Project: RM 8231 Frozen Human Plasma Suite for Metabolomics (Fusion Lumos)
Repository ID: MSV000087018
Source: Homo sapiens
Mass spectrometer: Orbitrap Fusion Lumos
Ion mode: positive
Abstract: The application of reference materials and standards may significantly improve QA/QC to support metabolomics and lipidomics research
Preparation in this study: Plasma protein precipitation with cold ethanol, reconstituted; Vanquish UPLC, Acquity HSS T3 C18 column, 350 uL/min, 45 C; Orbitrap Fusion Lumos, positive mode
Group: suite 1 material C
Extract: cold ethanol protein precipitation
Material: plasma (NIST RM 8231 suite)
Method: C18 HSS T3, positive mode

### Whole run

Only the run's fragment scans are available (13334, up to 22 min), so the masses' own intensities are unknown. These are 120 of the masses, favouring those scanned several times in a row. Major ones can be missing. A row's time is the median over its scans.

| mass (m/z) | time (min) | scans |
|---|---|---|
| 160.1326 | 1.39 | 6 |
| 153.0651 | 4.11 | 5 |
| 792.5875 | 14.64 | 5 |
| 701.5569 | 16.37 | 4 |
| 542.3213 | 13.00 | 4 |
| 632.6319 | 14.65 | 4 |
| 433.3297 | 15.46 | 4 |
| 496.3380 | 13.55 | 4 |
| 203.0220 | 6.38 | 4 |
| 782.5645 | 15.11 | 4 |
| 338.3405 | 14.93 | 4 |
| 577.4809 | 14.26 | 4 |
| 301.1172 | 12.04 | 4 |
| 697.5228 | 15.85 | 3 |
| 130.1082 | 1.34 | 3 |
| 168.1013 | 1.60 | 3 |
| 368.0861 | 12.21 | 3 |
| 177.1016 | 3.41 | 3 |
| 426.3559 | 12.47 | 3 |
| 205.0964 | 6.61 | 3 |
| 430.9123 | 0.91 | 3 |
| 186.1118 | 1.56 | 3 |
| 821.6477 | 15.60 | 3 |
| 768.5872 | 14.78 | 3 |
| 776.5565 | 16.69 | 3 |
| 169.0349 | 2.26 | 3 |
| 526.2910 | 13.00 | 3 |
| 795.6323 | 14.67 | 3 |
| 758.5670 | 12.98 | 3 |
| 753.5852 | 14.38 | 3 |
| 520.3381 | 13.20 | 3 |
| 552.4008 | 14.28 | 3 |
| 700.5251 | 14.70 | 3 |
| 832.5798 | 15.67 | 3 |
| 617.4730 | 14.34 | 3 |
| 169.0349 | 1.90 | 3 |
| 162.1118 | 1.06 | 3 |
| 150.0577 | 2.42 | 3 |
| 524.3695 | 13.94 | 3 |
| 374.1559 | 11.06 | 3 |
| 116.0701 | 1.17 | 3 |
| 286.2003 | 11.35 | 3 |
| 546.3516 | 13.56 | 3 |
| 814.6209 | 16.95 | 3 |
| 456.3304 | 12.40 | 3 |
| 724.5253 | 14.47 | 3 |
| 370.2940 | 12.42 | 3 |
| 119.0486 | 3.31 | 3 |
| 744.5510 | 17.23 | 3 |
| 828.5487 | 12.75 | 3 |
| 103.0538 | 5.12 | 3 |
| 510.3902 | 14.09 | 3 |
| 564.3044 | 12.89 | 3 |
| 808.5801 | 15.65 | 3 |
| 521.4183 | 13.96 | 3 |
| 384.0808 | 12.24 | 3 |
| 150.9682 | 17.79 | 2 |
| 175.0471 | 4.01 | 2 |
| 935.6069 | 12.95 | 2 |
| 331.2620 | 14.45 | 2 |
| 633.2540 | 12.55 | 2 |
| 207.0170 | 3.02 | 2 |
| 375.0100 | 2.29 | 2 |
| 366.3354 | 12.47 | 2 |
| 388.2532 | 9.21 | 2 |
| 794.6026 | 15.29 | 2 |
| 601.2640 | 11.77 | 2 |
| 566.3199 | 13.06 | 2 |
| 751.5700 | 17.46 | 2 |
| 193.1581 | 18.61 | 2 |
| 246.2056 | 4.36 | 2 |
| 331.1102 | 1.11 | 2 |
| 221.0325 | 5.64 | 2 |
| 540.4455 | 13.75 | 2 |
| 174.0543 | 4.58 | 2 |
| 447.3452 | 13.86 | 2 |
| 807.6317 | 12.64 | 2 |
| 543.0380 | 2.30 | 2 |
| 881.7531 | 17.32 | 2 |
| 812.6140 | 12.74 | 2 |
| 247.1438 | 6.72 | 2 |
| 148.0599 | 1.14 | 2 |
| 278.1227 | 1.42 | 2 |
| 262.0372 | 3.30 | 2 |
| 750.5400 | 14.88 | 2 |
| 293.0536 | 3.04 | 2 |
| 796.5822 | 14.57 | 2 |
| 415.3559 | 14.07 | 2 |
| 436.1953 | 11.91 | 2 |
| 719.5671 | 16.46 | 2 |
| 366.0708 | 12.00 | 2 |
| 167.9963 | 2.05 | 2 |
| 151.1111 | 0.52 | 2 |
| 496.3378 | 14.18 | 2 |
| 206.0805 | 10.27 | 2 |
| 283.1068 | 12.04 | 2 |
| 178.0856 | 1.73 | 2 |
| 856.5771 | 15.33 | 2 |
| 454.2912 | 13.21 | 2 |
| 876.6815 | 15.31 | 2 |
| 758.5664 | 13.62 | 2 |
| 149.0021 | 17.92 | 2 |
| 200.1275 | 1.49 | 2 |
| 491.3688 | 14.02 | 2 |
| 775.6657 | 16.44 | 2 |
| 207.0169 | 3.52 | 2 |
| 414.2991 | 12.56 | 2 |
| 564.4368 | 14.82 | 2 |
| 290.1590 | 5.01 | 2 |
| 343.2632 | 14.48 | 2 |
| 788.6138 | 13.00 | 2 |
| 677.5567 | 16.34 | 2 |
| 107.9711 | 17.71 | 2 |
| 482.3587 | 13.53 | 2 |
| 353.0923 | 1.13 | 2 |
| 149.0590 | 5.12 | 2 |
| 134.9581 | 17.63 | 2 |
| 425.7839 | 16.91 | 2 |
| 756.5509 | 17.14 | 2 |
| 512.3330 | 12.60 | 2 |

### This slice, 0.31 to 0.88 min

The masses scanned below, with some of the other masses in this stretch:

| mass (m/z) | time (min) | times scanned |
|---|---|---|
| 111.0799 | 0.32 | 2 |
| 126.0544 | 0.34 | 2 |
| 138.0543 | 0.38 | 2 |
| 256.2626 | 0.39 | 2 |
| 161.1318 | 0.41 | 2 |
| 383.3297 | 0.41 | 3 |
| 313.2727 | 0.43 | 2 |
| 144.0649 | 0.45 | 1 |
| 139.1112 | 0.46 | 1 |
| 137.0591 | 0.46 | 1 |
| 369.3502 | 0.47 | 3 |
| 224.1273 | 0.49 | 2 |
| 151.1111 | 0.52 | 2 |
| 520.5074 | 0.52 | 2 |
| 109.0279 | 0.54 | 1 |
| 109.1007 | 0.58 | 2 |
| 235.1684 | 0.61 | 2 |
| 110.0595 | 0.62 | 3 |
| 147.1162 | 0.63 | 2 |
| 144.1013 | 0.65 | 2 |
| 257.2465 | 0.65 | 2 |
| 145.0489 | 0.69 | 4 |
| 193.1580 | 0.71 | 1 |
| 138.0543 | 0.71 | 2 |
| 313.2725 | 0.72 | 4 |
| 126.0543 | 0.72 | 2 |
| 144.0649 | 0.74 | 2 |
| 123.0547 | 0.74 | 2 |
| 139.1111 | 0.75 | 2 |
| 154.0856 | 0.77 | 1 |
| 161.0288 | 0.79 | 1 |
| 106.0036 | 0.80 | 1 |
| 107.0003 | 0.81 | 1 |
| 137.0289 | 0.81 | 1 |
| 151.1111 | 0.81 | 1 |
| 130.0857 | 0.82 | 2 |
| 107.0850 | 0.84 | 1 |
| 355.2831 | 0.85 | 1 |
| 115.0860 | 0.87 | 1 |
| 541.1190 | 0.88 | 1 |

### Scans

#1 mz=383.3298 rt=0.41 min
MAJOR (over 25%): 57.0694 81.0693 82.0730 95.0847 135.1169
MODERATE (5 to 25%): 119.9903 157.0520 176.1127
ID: C27H43O+; most likely C27H42O as [M+H]+. No structure assigned. Confidence 0.70.
Assigned peaks:
57.0694 C4H9+
81.0693 C6H9+
95.0847 C7H11+
135.1169 C10H15+
Chance of each structure for C27H42O [M+H]+:
3,5-cholestadien-7-one, CC(C)CCCC(C)C1CCC2C3C(=O)C=C4C=CCCC4(C)C3CCC12C (0.39)
CC(C)CCCC(C)C1CCC2C3C=CC4CC(=O)C=CC4(C)C3CCC12C (0.04)
CC(C)CCCC(C)C1CCC2C3CC=C4C=CC=C(O)C4(C)C3CCC12C (0.04)
CC(C)CCCC(C)C1CCC2C3CCC4=CC=CC(=O)C4(C)C3CCC12C (0.04)
CC(C)CCCC(C)C1CCC2C3C(C=O)=C4C=CCCC4(C)C3CCC12C (0.04)
other (0.45)

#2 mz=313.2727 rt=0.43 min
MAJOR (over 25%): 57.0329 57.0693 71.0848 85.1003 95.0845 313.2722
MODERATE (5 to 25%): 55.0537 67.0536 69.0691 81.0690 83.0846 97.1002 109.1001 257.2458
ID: The ion is C19H37O3+. Confidence 1.00. Likely class: Glycerolipids.
Assigned peaks:
55.0537 C4H7+
57.0329 C3H5O+
57.0693 C4H9+
67.0536 C5H7+
69.0691 C5H9+
71.0848 C5H11+
81.0690 C6H9+
83.0846 C6H11+
85.1003 C6H13+
95.0845 C7H11+
97.1002 C7H13+
109.1001 C8H13+
257.2458 C16H33O2+ loss of C3H4O
313.2722 C19H37O3+ (precursor)

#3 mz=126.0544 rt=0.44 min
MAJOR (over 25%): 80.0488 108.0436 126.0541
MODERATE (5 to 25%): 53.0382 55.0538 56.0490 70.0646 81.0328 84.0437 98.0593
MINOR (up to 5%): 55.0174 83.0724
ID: The ion is C6H8NO2+. Confidence 1.00.
Assigned peaks:
53.0382 C4H5+ loss of C2H3NO2
55.0174 C3H3O+ loss of C3H5NO
55.0538 C4H7+ loss of C2HNO2
56.0490 C3H6N+ loss of C3H2O2
70.0646 C4H8N+ loss of C2O2
80.0488 C5H6N+ loss of CH2O2
81.0328 C5H5O+ loss of CH3NO
84.0437 C4H6NO+ loss of C2H2O
98.0593 C5H8NO+ loss of CO
108.0436 C6H6NO+ loss of H2O
126.0541 C6H8NO2+ (precursor)

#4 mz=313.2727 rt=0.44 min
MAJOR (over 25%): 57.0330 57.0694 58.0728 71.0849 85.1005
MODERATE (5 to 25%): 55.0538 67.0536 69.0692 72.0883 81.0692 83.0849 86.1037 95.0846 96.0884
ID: Lipid MG 16:0 (C19H38O4, [M+H-H2O]+); chains and positions are not fixed. Confidence 0.90.
Assigned peaks:
55.0538 C4H7+
57.0330 C3H5O+
57.0694 C4H9+
67.0536 C5H7+
69.0692 C5H9+
71.0849 C5H11+
81.0692 C6H9+
83.0849 C6H11+
85.1005 C6H13+
95.0846 C7H11+

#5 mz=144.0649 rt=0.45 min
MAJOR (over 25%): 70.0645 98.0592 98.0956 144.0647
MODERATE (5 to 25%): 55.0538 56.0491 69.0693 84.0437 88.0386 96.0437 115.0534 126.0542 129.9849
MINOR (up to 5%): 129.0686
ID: The ion is C6H10NO3+. Confidence 0.95.
Assigned peaks:
55.0538 C4H7+ loss of C2H3NO3
56.0491 C3H6N+ loss of C3H4O3
69.0693 C5H9+ loss of CHNO3
70.0645 C4H8N+ loss of C2H2O3
84.0437 C4H6NO+ loss of C2H4O2
88.0386 C3H6NO2+ loss of C3H4O
96.0437 C5H6NO+ loss of CH4O2
98.0592 C5H8NO+ loss of CH2O2
126.0542 C6H8NO2+ loss of H2O
144.0647 C6H10NO3+ (precursor)

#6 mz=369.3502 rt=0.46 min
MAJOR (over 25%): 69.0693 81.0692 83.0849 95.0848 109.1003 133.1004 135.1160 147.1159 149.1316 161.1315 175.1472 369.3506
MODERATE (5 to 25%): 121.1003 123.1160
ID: The ion is C27H45+. Confidence 1.00.
Assigned peaks:
69.0693 C5H9+
81.0692 C6H9+
83.0849 C6H11+
95.0848 C7H11+
109.1003 C8H13+
121.1003 C9H13+
123.1160 C9H15+
133.1004 C10H13+
135.1160 C10H15+
147.1159 C11H15+
149.1316 C11H17+
161.1315 C12H17+
175.1472 C13H19+
369.3506 C27H45+ (precursor)

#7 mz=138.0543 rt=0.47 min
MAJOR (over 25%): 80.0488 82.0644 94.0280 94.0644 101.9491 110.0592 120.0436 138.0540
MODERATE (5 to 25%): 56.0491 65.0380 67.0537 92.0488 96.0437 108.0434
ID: The ion is C7H8NO2+. Confidence 1.00.
Assigned peaks:
56.0491 C3H6N+ loss of C4H2O2
65.0380 C5H5+ loss of C2H3NO2
67.0537 C5H7+ loss of C2HNO2
80.0488 C5H6N+ loss of C2H2O2
82.0644 C5H8N+ loss of C2O2
92.0488 C6H6N+ loss of CH2O2
94.0280 C5H4NO+ loss of C2H4O
94.0644 C6H8N+ loss of CO2
96.0437 C5H6NO+ loss of C2H2O
108.0434 C6H6NO+ loss of CH2O
110.0592 C6H8NO+ loss of CO
120.0436 C7H6NO+ loss of H2O
138.0540 C7H8NO2+ (precursor)

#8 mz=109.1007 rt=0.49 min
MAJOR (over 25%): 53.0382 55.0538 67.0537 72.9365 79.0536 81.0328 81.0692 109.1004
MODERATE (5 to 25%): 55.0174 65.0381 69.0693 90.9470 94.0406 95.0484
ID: The ion is C8H13+. May be an in-source fragment. Confidence 0.99.
Assigned peaks:
53.0382 C4H5+ loss of C4H8
55.0538 C4H7+ loss of C4H6
65.0381 C5H5+ loss of C3H8
67.0537 C5H7+ loss of C3H6
69.0693 C5H9+ loss of C3H4
79.0536 C6H7+ loss of C2H6
81.0692 C6H9+ loss of C2H4
109.1004 C8H13+ (precursor)

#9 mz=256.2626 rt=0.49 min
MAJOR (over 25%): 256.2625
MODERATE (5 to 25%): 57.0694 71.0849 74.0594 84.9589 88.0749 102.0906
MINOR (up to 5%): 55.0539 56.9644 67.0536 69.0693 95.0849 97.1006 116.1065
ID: Palmitamide, C16H33NO, [M+H]+, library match (level 2). SMILES CCCCCCCCCCCCCCCC(N)=O Chain, branch and double-bond positions are not determined. Belongs to Lipids and lipid-like molecules / Fatty Acyls.
Assigned peaks:
55.0539 C4H7+
57.0694 C4H9+
67.0536 C5H7+
69.0693 C5H9+
71.0849 C5H11+
74.0594 C3H8NO+
88.0749 C4H10NO+
95.0849 C7H11+
97.1006 C7H13+
102.0906 C5H12NO+
116.1065 C6H14NO+
256.2625 C16H34NO+ (precursor)

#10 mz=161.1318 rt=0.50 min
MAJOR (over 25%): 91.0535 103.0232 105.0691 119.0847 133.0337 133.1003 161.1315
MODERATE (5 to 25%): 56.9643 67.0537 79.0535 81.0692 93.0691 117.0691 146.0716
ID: The ion is C12H17+. Confidence 0.99.
Assigned peaks:
67.0537 C5H7+ loss of C7H10
79.0535 C6H7+ loss of C6H10
81.0692 C6H9+ loss of C6H8
91.0535 C7H7+ loss of C5H10
93.0691 C7H9+ loss of C5H8
105.0691 C8H9+ loss of C4H8
117.0691 C9H9+ loss of C3H8
119.0847 C9H11+ loss of C3H6
133.1003 C10H13+ loss of C2H4
161.1315 C12H17+ (precursor)

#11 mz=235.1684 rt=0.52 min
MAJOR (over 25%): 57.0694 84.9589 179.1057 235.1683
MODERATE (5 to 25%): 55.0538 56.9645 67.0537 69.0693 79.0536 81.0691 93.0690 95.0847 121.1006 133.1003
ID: The ion is C15H23O2+. May be an in-source fragment. Confidence 1.00.
Assigned peaks:
55.0538 C4H7+
57.0694 C4H9+
67.0537 C5H7+
69.0693 C5H9+
79.0536 C6H7+
81.0691 C6H9+
93.0690 C7H9+
95.0847 C7H11+
121.1006 C9H13+
133.1003 C10H13+
179.1057 C11H15O2+ loss of C4H8
235.1683 C15H23O2+ (precursor)

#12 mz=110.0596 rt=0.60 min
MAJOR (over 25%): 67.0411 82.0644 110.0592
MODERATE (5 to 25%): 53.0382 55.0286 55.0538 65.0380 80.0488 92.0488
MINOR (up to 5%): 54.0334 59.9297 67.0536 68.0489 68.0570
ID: The ion is C6H8NO+. May be an in-source fragment. Confidence 1.00.
Assigned peaks:
53.0382 C4H5+ loss of C2H3NO
54.0334 C3H4N+ loss of C3H4O
55.0538 C4H7+ loss of C2HNO
65.0380 C5H5+ loss of CH3NO
67.0536 C5H7+ loss of HNCO
68.0489 C4H6N+ loss of C2H2O
80.0488 C5H6N+ loss of CH2O
82.0644 C5H8N+ loss of CO
92.0488 C6H6N+ loss of H2O
110.0592 C6H8NO+ (precursor)

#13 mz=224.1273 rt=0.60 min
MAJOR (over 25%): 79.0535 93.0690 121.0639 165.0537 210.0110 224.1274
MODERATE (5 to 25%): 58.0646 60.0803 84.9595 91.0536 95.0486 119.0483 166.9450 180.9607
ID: The ion is C12H18NO3+. Confidence 1.00.
Assigned peaks:
58.0646 C3H8N+
60.0803 C3H10N+
79.0535 C6H7+
91.0536 C7H7+
93.0690 C7H9+
95.0486 C6H7O+
119.0483 C8H7O+
121.0639 C8H9O+
165.0537 C9H9O3+ loss of C3H9N
224.1274 C12H18NO3+ (precursor)
Chance of each structure for C12H18NO3 [M]+:
tyrosine betaine, C[N+](C)(C)C(Cc1ccc(O)cc1)C(=O)O (0.10)
C[N+](C)(C)CC(OC(=O)O)c1ccccc1 (in silico) (0.05)
other (0.85)

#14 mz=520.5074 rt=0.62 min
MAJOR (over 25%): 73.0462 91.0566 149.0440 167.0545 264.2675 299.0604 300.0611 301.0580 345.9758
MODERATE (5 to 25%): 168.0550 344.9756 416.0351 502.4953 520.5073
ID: Lipid: Cer 18:1;O2/16:0 (C34H67NO3, [M+H-H2O]+).
Assigned peaks:
264.2675 C18H34N+
502.4953 C34H64NO+ loss of H2O
520.5073 C34H66NO2+ (precursor)

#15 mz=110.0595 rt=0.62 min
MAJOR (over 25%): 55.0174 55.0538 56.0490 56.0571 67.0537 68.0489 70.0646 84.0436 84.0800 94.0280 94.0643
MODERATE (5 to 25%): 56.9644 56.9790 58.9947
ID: The ion is C6H8NO+. May be an in-source fragment. Confidence 0.99.
Assigned peaks:
55.0174 C3H3O+ loss of C3H5N
55.0538 C4H7+ loss of C2HNO
56.0490 C3H6N+ loss of C3H2O
67.0537 C5H7+ loss of HNCO
68.0489 C4H6N+ loss of C2H2O
84.0436 C4H6NO+ loss of C2H2
94.0280 C5H4NO+ loss of CH4

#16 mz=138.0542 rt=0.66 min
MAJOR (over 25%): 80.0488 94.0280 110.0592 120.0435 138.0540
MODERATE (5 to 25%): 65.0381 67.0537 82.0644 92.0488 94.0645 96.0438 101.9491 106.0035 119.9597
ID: The ion is C7H8NO2+. Confidence 1.00.
Assigned peaks:
65.0381 C5H5+ loss of C2H3NO2
67.0537 C5H7+ loss of C2HNO2
80.0488 C5H6N+ loss of C2H2O2
82.0644 C5H8N+ loss of C2O2
92.0488 C6H6N+ loss of CH2O2
94.0280 C5H4NO+ loss of C2H4O
94.0645 C6H8N+ loss of CO2
96.0438 C5H6NO+ loss of C2H2O
110.0592 C6H8NO+ loss of CO
120.0435 C7H6NO+ loss of H2O
138.0540 C7H8NO2+ (precursor)

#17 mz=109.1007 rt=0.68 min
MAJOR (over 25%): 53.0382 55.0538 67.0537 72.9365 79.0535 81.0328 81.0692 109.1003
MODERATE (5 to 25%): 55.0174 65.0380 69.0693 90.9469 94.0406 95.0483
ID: The ion is C8H13+. May be an in-source fragment. Confidence 0.99.
Assigned peaks:
53.0382 C4H5+ loss of C4H8
55.0538 C4H7+ loss of C4H6
65.0380 C5H5+ loss of C3H8
67.0537 C5H7+ loss of C3H6
69.0693 C5H9+ loss of C3H4
79.0535 C6H7+ loss of C2H6
81.0692 C6H9+ loss of C2H4
109.1003 C8H13+ (precursor)

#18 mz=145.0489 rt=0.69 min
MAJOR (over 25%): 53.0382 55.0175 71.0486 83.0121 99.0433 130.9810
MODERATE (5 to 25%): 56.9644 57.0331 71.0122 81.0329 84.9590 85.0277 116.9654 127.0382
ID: The ion is C6H9O4+. Confidence 1.00.
Assigned peaks:
53.0382 C4H5+ loss of C2H4O4
55.0175 C3H3O+ loss of C3H6O3
57.0331 C3H5O+ loss of C3H4O3
71.0122 C3H3O2+ loss of C3H6O2
71.0486 C4H7O+ loss of C2H2O3
81.0329 C5H5O+ loss of CH2O2 + H2O
83.0121 C4H3O2+ loss of C2H6O2
85.0277 C4H5O2+ loss of C2H4O2
99.0433 C5H7O2+ loss of CH2O2
127.0382 C6H7O3+ loss of H2O

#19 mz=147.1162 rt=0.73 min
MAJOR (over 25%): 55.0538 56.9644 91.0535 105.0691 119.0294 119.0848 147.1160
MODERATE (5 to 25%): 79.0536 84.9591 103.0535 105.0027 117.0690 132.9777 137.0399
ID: The ion is C11H15+. May be an in-source fragment. Confidence 0.99.
Assigned peaks:
55.0538 C4H7+ loss of C7H8
79.0536 C6H7+ loss of C5H8
91.0535 C7H7+ loss of C4H8
103.0535 C8H7+ loss of C3H8
105.0691 C8H9+ loss of C3H6
117.0690 C9H9+ loss of C2H6
119.0848 C9H11+ loss of C2H4
147.1160 C11H15+ (precursor)

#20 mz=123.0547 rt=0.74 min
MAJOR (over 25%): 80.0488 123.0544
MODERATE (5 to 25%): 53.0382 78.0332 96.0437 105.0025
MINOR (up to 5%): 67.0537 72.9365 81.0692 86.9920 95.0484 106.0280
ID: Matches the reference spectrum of Nicotinamide. Formula C6H6N2O, ion [M+H]+, structure C(N)(=O)c1cccnc1. Ambiguous: Isonicotinamide (NC(=O)c1ccncc1) fits too.
Assigned peaks:
53.0382 C4H5+ loss of C2H2N2O
78.0332 C5H4N+ loss of CH3NO
80.0488 C5H6N+ loss of HNCO
96.0437 C5H6NO+ loss of HCN
106.0280 C6H4NO+ loss of NH3
123.0544 C6H7N2O+ (precursor)

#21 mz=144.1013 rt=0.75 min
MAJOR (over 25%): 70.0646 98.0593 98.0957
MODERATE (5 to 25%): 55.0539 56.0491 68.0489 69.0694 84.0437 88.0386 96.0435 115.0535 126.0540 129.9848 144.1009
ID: The ion is C7H14NO2+. May be an in-source fragment. Confidence 0.99.
Assigned peaks:
55.0539 C4H7+ loss of C3H7NO2
56.0491 C3H6N+ loss of C4H8O2
68.0489 C4H6N+ loss of C3H8O2
69.0694 C5H9+ loss of C2H5NO2
70.0646 C4H8N+ loss of C3H6O2
84.0437 C4H6NO+ loss of C3H8O
88.0386 C3H6NO2+ loss of C4H8
96.0435 C5H6NO+
98.0593 C5H8NO+ loss of C2H6O
98.0957 C6H12N+ loss of CH2O2
144.1009 C7H14NO2+ (precursor)

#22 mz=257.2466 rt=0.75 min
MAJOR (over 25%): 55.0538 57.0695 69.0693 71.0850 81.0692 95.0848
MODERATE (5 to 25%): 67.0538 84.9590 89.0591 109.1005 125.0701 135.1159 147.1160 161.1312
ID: The ion is C16H33O2+. Confidence 1.00.
Assigned peaks:
55.0538 C4H7+
57.0695 C4H9+
67.0538 C5H7+
69.0693 C5H9+
71.0850 C5H11+
81.0692 C6H9+
95.0848 C7H11+
109.1005 C8H13+
135.1159 C10H15+
Chance of each structure for C16H32O2 [M+H]+:
Palmitic acid, CCCCCCCCCCCCCCCC(=O)O (0.07)
other (0.93)

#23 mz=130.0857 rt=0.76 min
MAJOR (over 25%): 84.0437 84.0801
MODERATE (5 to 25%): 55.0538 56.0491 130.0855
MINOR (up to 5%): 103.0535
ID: The ion is C6H12NO2+. Confidence 1.00.
Assigned peaks:
55.0538 C4H7+ loss of C2H5NO2
56.0491 C3H6N+ loss of C3H6O2
84.0437 C4H6NO+ loss of C2H6O
84.0801 C5H10N+ loss of CH2O2
130.0855 C6H12NO2+ (precursor)

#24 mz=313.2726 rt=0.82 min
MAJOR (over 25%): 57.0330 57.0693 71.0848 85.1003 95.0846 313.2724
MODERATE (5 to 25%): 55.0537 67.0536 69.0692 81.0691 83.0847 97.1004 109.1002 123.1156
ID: The ion is C19H37O3+. Confidence 1.00. Likely class: Glycerolipids.
Assigned peaks:
55.0537 C4H7+
57.0330 C3H5O+
57.0693 C4H9+
67.0536 C5H7+
69.0692 C5H9+
71.0848 C5H11+
81.0691 C6H9+
83.0847 C6H11+
85.1003 C6H13+
95.0846 C7H11+
97.1004 C7H13+
109.1002 C8H13+
123.1156 C9H15+
313.2724 C19H37O3+ (precursor)

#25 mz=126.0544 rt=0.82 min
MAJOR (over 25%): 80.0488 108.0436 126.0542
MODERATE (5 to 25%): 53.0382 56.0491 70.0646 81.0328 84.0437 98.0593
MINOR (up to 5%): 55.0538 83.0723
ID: C6H8NO2+; most likely C6H7NO2 as [M+H]+. No structure assigned. Confidence 0.77.
Assigned peaks:
53.0382 C4H5+ loss of C2H3NO2
55.0538 C4H7+ loss of C2HNO2
56.0491 C3H6N+ loss of C3H2O2
70.0646 C4H8N+ loss of C2O2
80.0488 C5H6N+ loss of CH2O2
81.0328 C5H5O+ loss of CH3NO
84.0437 C4H6NO+ loss of C2H2O
98.0593 C5H8NO+ loss of CO
108.0436 C6H6NO+ loss of H2O
126.0542 C6H8NO2+ (precursor)
Chance of each structure for C6H7NO2 [M+H]+:
4-Aminocatechol, Nc1ccc(O)c(O)c1 (0.11)
4-iminocyclohexa-1,5-diene-1,3-diol, N=C1C=CC(O)=CC1O (0.04)
3-aminobenzene-1,2-diol, Nc1cccc(O)c1O (0.03)
other (0.82)

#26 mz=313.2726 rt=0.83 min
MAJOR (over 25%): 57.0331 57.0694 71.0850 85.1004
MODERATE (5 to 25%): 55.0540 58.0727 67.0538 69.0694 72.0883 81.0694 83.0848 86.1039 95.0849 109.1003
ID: Lipid MG 16:0 (C19H38O4, [M+H-H2O]+); chains and positions are not fixed. Confidence 0.90.
Assigned peaks:
55.0540 C4H7+
57.0331 C3H5O+
57.0694 C4H9+
67.0538 C5H7+
69.0694 C5H9+
71.0850 C5H11+
81.0694 C6H9+
83.0848 C6H11+
85.1004 C6H13+
95.0849 C7H11+
109.1003 C8H13+

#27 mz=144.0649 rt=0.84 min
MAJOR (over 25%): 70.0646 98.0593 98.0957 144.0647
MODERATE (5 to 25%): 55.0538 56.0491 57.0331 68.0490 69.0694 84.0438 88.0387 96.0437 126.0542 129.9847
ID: The ion is C6H10NO3+. Confidence 0.95.
Assigned peaks:
55.0538 C4H7+ loss of C2H3NO3
56.0491 C3H6N+ loss of C3H4O3
57.0331 C3H5O+ loss of C3H5NO2
68.0490 C4H6N+ loss of C2H4O3
69.0694 C5H9+ loss of CHNO3
70.0646 C4H8N+ loss of C2H2O3
84.0438 C4H6NO+ loss of C2H4O2
88.0387 C3H6NO2+ loss of C3H4O
96.0437 C5H6NO+ loss of CH4O2
98.0593 C5H8NO+ loss of CH2O2
126.0542 C6H8NO2+ loss of H2O
144.0647 C6H10NO3+ (precursor)

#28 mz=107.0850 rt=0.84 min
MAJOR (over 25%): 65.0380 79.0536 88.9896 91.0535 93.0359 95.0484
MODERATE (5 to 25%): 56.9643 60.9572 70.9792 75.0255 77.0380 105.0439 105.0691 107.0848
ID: The ion is C8H11+. May be an in-source fragment.

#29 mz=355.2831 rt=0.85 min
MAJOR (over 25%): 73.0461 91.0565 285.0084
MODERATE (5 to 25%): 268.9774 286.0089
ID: Likely siloxane background ion. Confidence 0.95.

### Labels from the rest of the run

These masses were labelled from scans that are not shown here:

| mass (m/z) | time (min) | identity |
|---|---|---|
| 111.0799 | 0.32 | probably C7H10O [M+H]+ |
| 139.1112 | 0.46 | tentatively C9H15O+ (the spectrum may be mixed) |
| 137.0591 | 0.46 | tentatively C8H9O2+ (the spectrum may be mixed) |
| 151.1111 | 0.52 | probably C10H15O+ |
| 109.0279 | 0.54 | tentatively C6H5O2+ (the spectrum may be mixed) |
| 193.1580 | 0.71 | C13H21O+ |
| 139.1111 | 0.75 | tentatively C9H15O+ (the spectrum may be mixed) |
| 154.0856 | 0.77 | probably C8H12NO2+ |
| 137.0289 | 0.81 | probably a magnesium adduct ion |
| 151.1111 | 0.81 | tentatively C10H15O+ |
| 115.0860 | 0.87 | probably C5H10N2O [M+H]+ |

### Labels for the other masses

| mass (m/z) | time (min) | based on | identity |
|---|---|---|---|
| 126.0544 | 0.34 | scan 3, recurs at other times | C6H8NO2+ (perhaps background, or a peak's tail) |
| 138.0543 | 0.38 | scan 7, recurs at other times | C7H8NO2+ (perhaps background, or a peak's tail) |
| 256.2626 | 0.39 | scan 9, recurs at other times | putatively Palmitamide or an isomer, C16H33NO [M+H]+, usually a lab contaminant (perhaps background, or a peak's tail) |
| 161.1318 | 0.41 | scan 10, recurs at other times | C12H17+ (perhaps background, or a peak's tail) |
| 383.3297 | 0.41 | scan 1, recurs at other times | probably C27H42O [M+H]+ (perhaps background, or a peak's tail) |
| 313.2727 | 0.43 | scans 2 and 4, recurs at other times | MG 16:0, C19H38O4 [M+H-H2O]+ (perhaps background, or a peak's tail) |
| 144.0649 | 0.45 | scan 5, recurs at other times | C6H10NO3+ (perhaps background, or a peak's tail) |
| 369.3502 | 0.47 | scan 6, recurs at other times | C27H45+ (perhaps background, or a peak's tail) |
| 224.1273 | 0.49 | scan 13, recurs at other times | C12H18NO3+ (perhaps background, or a peak's tail) |
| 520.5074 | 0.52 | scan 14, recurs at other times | Cer 18:1;O2/16:0, C34H67NO3 [M+H-H2O]+ (perhaps background, or a peak's tail) |
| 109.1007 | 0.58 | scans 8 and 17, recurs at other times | C8H13+ (perhaps background, or a peak's tail) |
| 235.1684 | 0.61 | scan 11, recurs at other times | C15H23O2+ (perhaps background, or a peak's tail) |
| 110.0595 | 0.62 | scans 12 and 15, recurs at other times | C6H8NO+ (perhaps background, or a peak's tail) |
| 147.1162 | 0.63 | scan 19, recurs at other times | C11H15+ (perhaps background, or a peak's tail) |
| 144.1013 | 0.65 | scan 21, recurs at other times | C7H14NO2+ (perhaps background, or a peak's tail) |
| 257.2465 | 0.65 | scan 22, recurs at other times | C16H33O2+ (perhaps background, or a peak's tail) |
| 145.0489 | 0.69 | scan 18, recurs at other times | C6H9O4+ (perhaps background, or a peak's tail) |
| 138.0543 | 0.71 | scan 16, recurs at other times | C7H8NO2+ (perhaps background, or a peak's tail) |
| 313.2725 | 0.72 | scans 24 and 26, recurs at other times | MG 16:0, C19H38O4 [M+H-H2O]+ (perhaps background, or a peak's tail) |
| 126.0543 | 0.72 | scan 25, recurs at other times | probably C6H7NO2 [M+H]+ (perhaps background, or a peak's tail) |
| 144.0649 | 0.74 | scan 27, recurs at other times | C6H10NO3+ (perhaps background, or a peak's tail) |
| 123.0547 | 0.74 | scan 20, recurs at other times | putatively Nicotinamide or an isomer, C6H6N2O [M+H]+ (perhaps background, or a peak's tail) |
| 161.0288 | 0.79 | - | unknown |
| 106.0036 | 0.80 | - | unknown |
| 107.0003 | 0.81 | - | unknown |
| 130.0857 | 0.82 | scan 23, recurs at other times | C6H12NO2+ (perhaps background, or a peak's tail) |
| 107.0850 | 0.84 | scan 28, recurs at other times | probably C8H11+ (perhaps background, or a peak's tail) |
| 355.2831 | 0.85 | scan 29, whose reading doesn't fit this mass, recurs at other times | unknown (perhaps background, or a peak's tail) |
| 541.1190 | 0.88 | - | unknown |